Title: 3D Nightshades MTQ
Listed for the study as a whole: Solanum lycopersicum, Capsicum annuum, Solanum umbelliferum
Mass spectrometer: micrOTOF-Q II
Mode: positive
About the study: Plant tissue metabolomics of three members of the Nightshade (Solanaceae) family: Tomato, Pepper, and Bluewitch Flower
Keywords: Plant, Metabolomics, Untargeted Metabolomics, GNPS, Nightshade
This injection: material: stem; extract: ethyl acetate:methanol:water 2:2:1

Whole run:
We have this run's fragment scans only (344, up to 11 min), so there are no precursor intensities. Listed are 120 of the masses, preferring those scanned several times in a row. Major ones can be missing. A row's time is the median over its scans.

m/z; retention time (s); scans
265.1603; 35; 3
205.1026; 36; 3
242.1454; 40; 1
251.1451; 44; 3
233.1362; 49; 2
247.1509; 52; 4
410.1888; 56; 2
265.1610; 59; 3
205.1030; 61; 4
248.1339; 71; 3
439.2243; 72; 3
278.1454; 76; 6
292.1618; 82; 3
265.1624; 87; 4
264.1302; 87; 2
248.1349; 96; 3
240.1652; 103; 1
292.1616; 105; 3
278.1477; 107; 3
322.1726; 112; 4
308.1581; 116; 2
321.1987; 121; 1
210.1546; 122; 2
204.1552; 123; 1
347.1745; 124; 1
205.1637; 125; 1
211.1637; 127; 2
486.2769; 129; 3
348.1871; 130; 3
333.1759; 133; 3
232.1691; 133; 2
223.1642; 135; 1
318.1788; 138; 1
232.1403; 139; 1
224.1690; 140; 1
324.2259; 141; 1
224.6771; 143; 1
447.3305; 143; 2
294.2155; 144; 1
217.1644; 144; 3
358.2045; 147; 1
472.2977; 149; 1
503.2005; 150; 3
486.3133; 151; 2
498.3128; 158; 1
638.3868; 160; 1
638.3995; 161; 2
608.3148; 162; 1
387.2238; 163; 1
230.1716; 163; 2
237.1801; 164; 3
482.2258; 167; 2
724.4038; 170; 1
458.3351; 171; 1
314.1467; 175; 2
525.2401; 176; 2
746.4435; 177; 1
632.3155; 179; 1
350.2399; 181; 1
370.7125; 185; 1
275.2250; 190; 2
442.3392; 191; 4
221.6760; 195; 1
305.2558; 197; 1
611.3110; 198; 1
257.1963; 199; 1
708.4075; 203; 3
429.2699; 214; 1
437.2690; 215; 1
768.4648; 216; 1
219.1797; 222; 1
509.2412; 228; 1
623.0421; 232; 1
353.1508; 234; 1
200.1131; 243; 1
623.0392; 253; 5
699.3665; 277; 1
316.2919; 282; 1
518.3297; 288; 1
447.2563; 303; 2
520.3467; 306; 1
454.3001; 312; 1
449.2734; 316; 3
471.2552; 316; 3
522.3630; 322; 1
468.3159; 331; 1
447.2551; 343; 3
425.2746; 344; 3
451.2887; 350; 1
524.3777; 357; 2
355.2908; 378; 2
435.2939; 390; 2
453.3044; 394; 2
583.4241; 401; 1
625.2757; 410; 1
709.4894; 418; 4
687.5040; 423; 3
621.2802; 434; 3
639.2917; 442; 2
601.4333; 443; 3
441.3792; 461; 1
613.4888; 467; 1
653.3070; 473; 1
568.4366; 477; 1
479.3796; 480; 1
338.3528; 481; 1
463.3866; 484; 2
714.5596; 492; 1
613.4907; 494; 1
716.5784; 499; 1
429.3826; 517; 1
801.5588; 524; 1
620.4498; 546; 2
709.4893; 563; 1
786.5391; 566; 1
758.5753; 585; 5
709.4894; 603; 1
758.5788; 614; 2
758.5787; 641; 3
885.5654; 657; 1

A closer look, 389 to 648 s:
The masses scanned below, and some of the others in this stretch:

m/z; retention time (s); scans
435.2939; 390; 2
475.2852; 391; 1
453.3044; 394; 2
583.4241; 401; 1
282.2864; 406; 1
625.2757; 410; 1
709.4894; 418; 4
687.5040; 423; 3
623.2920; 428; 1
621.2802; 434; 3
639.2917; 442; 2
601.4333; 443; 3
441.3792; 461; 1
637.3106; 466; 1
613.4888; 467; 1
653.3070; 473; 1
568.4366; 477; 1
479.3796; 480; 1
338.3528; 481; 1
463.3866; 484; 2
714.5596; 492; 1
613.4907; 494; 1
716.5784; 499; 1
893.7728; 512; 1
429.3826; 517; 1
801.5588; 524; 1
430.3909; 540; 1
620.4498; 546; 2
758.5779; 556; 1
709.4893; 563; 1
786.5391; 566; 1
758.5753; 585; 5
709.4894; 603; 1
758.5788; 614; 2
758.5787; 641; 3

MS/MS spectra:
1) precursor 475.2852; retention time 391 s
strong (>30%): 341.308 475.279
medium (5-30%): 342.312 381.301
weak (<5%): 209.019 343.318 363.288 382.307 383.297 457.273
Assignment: C22H45NaO7P+; most likely C22H45O7P as [M+Na]+. No structure assigned. (p = 0.78).
Peaks: 341.308 = C21H41O3+ | 363.288 = C21H40NaO3+ | 381.301 = C21H42NaO4+ | 383.297 = C19H44O5P+ | 457.273 = C22H43NaO6P+ | 475.279 = precursor
Chance of each structure for C22H45O7P [M+Na]+: 0.46 CCCCCCCCCCCCCCCCCC(=O)OCC(O)COP(=O)(O)OC | 0.03 CCCCCCCCCCCCCCCCCC(=O)OC(CO)COP(=O)(O)OC (in silico) | 0.51 none of these

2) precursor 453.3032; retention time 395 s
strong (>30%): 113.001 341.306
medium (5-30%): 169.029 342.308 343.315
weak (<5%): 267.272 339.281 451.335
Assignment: Appears at about the same time as scan 1, and together they fit one molecule, C22H45O7P, as [M+Na]+ there and [M+H]+ here. [M+H]+ of C22H45O7P; a weak lead is CCCCCCCCCCCCCCCCCC(=O)OCC(O)COP(=O)(O)OC or something close to it. (p = 0.66).
Peaks: 113.001 = CH6O4P+ | 341.306 = C21H41O3+

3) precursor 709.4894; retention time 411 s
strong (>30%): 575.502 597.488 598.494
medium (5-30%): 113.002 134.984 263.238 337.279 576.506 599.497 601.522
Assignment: C40H70O8P+; most likely C40H69O8P as [M+H]+. No structure assigned. A better scan would help confirm this. (p = 0.76).
Peaks: 113.002 = CH6O4P+ | 134.984 = C3H4O4P+ | 263.238 = C18H31O+ | 597.488 = C39H65O4+ | 601.522 = C39H69O4+

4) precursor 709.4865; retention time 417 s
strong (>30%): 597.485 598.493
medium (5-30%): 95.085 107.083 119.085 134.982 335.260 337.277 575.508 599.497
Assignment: C40H70O8P+; most likely C40H69O8P as [M+H]+. No structure assigned. A better scan would help confirm this. (p = 0.73).
Peaks: 95.085 = C7H11+ | 119.085 = C9H11+ | 134.982 = C3H4O4P+ | 335.260 = C21H35O3+ | 337.277 = C21H37O3+ | 575.508 = C37H67O4+

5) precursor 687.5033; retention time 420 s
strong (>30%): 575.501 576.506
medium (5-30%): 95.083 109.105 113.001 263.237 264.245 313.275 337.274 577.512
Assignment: [M+H]+ of C38H71O8P; a weak lead is CCCCCC=CCC=CCCCCCCCC(=O)OC(COC(=O)CCCCCCCCCCCCCCC)COP(=O)(O)OC or something close to it. (p = 0.60).
Peaks: 113.001 = CH6O4P+ | 263.237 = C18H31O+ | 313.275 = C19H37O3+ | 337.274 = C21H37O3+

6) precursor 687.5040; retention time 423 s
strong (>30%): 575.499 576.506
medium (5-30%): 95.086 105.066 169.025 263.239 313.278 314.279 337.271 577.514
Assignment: [M+H]+ of C38H71O8P; a weak lead is CCCCCC=CCC=CCCCCCCCC(=O)OC(COC(=O)CCCCCCCCCCCCCCC)COP(=O)(O)OC or something close to it. (p = 0.60).
Peaks: 95.086 = C7H11+ | 169.025 = C4H10O5P+ | 263.239 = C18H31O+ | 337.271 = C21H37O3+

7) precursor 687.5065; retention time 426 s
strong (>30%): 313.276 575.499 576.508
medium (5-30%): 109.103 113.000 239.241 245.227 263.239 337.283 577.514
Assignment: [M+H]+ of C38H71O8P; a weak lead is CCCCCC=CCC=CCCCCCCCC(=O)OC(COC(=O)CCCCCCCCCCCCCCC)COP(=O)(O)OC or something close to it. (p = 0.59).
Peaks: 109.103 = C8H13+ | 113.000 = CH6O4P+ | 245.227 = C18H29+ | 263.239 = C18H31O+ | 313.276 = C19H37O3+

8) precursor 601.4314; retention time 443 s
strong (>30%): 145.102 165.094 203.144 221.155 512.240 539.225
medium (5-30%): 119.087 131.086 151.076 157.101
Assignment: Tentative composition C40H57O4+. A better scan would help confirm this. (p = 0.80).
Peaks: 119.087 = C9H11+ | 131.086 = C10H11+ | 145.102 = C11H13+ | 151.076 = C9H11O2+ | 157.101 = C12H13+ | 203.144 = C14H19O+ | 221.155 = C14H21O2+

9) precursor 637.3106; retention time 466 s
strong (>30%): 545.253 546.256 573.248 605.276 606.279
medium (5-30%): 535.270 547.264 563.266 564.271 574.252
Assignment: C37H41N4O6+; most likely C37H40N4O6 as [M+H]+. No structure assigned. (p = 0.98). Likely class: Tetrapyrroles and derivatives.
Peaks: 535.270 = C33H35N4O3+ | 545.253 = C34H33N4O3+ | 547.264 = C35H35N2O4+ | 563.266 = C34H35N4O4+ | 564.271 = C36H38NO5+ | 573.248 = C35H33N4O4+ | 605.276 = C36H37N4O5+
Chance of each structure for C37H40N4O6 [M+H]+: 0.33 C=Cc1c(C)c2cc3[nH]c(cc4nc(c(CC(=O)OC)c5nc(cc1[nH]2)C(C)=C5C(=O)OC)C(CCC(=O)OC)C4C)c(C)c3C=C | 0.03 C=Cc1cc2cc3[nH]c(cc4nc(cc5nc(cc1[nH]2)C(C)=C5CCC(=O)OC)C(CCC(=O)OC)=C4C)c(C)c3CCC(=O)OC | 0.64 none of these

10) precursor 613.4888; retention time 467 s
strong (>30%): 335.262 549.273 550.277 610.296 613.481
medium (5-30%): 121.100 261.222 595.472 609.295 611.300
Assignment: C39H65O5+; most likely C39H64O5 as [M+H]+. No structure assigned. (p = 0.78).
Peaks: 121.100 = C9H13+ | 261.222 = C18H29O+ | 335.262 = C21H35O3+ | 595.472 = C39H63O4+ | 613.481 = precursor

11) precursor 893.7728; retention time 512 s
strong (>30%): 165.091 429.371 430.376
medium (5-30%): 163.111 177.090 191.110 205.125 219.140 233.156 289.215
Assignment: Composition C58H101O6+; not identified further. (p = 0.97).
Peaks: 163.111 = C11H15O+ | 165.091 = C10H13O2+ | 177.090 = C11H13O2+ | 205.125 = C13H17O2+ | 219.140 = C14H19O2+ | 233.156 = C15H21O2+ | 289.215 = C19H29O2+ | 429.371 = C29H49O2+

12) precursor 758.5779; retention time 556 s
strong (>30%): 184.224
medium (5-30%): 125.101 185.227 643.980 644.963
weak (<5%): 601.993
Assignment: Tentative composition C42H81NO8P+. A better scan would help confirm this. Much of the strong signal is not assigned to this ion.

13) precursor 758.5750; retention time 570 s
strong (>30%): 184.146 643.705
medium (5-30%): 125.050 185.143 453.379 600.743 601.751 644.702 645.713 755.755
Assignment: Likely the lipid PC 34:2 (C42H80NO8P, [M+H]+). A better scan would help confirm this. (p = 0.70)

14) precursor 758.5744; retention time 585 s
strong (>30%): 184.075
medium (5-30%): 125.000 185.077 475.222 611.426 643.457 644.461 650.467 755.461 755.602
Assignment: C42H81NO8P+; most likely C42H80NO8P as [M+H]+. No structure assigned. (p = 0.81).
Peaks: 125.000 = C2H6O4P+ | 644.461 = C35H67NO7P+

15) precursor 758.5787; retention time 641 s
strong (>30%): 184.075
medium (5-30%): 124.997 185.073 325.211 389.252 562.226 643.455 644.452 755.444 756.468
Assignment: A weak lead: PC 34:2, C42H80NO8P, [M+H]+. A better scan would help confirm this. (p = 0.67)

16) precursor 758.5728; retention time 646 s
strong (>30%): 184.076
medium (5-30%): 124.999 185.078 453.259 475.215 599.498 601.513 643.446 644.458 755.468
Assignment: Likely the lipid PC 34:2 (C42H80NO8P, [M+H]+). (p = 0.90).
Peaks: 124.999 = C2H6O4P+ | 184.076 = C12H10NO+ | 453.259 = C21H42O8P+

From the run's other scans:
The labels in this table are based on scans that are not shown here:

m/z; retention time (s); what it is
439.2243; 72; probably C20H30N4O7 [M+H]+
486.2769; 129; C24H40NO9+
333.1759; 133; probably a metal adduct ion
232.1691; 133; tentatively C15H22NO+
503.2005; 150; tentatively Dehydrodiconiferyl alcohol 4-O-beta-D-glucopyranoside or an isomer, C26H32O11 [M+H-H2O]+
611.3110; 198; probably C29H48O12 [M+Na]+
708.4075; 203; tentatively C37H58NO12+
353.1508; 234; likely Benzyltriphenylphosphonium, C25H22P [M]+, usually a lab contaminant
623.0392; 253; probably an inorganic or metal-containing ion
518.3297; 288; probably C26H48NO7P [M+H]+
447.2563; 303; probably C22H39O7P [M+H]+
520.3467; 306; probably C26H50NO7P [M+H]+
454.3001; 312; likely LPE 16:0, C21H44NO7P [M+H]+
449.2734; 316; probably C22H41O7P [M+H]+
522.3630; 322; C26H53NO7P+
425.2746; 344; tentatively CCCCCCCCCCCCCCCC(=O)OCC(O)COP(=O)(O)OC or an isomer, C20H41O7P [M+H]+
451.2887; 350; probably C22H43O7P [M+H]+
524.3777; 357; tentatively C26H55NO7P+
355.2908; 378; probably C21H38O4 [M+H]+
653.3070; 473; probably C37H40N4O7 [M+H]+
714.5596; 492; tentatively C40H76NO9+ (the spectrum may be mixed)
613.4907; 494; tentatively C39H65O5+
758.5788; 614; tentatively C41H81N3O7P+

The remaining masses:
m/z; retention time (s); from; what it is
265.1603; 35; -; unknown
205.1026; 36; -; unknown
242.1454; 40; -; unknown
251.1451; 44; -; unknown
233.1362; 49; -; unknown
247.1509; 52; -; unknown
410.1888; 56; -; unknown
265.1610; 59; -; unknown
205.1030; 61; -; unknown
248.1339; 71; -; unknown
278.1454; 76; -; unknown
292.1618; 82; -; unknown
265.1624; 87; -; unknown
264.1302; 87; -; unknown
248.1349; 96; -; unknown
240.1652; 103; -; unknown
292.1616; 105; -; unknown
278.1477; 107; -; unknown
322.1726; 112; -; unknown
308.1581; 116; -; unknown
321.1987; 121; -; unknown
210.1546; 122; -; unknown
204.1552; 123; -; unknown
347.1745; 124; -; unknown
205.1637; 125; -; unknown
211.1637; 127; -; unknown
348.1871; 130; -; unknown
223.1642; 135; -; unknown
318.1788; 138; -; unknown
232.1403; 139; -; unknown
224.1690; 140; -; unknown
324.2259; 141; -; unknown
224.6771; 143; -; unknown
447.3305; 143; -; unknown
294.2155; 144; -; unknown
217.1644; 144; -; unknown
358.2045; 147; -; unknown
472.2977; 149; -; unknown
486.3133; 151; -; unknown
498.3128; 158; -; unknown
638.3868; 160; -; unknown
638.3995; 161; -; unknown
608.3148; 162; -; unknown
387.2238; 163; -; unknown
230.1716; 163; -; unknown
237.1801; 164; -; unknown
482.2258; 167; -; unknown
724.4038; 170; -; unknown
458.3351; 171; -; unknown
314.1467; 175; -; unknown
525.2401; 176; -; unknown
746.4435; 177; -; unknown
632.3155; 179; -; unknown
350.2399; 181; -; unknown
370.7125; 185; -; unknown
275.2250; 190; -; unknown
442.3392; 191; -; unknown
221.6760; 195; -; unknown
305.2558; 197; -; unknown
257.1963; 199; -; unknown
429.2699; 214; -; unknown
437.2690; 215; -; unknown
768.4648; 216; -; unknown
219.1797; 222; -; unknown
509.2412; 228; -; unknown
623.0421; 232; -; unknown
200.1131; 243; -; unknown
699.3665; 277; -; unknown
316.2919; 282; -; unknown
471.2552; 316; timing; probably [M+Na]+ of the molecule that gives 449.2734 (C22H41O7P)
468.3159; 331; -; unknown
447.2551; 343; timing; probably [M+Na]+ of the molecule that gives 425.2746 (tentatively CCCCCCCCCCCCCCCC(=O)OCC(O)COP(=O)(O)OC or an isomer)
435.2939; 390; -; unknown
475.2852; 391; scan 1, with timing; probably [M+Na]+ of the molecule that gives 453.3044 (tentatively CCCCCCCCCCCCCCCCCC(=O)OCC(O)COP(=O)(O)OC or an isomer)
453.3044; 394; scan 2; tentatively CCCCCCCCCCCCCCCCCC(=O)OCC(O)COP(=O)(O)OC or an isomer, C22H45O7P [M+H]+
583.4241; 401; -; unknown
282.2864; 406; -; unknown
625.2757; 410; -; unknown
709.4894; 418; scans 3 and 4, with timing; probably C40H69O8P [M+H]+, though it may just be [M+Na]+ of the molecule that gives 687.5040 (C38H71O8P)
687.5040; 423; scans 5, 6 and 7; tentatively CCCCCC=CCC=CCCCCCCCC(=O)OC(COC(=O)CCCCCCCCCCCCCCC)COP(=O)(O)OC or an isomer, C38H71O8P [M+H]+
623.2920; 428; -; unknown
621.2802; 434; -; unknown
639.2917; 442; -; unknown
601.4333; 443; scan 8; tentatively C40H57O4+
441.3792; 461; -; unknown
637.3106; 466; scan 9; probably C37H40N4O6 [M+H]+
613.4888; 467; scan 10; probably C39H64O5 [M+H]+
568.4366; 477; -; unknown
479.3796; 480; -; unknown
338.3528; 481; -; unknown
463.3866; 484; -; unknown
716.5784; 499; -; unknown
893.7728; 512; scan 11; C58H101O6+
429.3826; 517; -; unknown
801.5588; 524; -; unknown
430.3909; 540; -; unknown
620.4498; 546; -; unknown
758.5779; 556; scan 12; tentatively C42H81NO8P+ (the spectrum may be mixed)
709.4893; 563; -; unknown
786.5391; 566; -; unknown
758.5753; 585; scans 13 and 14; likely PC 34:2, C42H80NO8P [M+H]+
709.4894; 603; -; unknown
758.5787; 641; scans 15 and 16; likely PC 34:2, C42H80NO8P [M+H]+
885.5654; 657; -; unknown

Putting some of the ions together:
- At 316 s, 2 masses probably come from one molecule, C22H41O7P: 449.2734 [M+H]+ and 471.2552 [M+Na]+.
- At 344 s, 2 masses probably come from one molecule, tentatively CCCCCCCCCCCCCCCC(=O)OCC(O)COP(=O)(O)OC or an isomer (C20H41O7P): 425.2746 [M+H]+ and 447.2551 [M+Na]+.
- At 394 s, 2 masses probably come from one molecule, tentatively CCCCCCCCCCCCCCCCCC(=O)OCC(O)COP(=O)(O)OC or an isomer (C22H45O7P): 453.3044 [M+H]+ and 475.2852 [M+Na]+.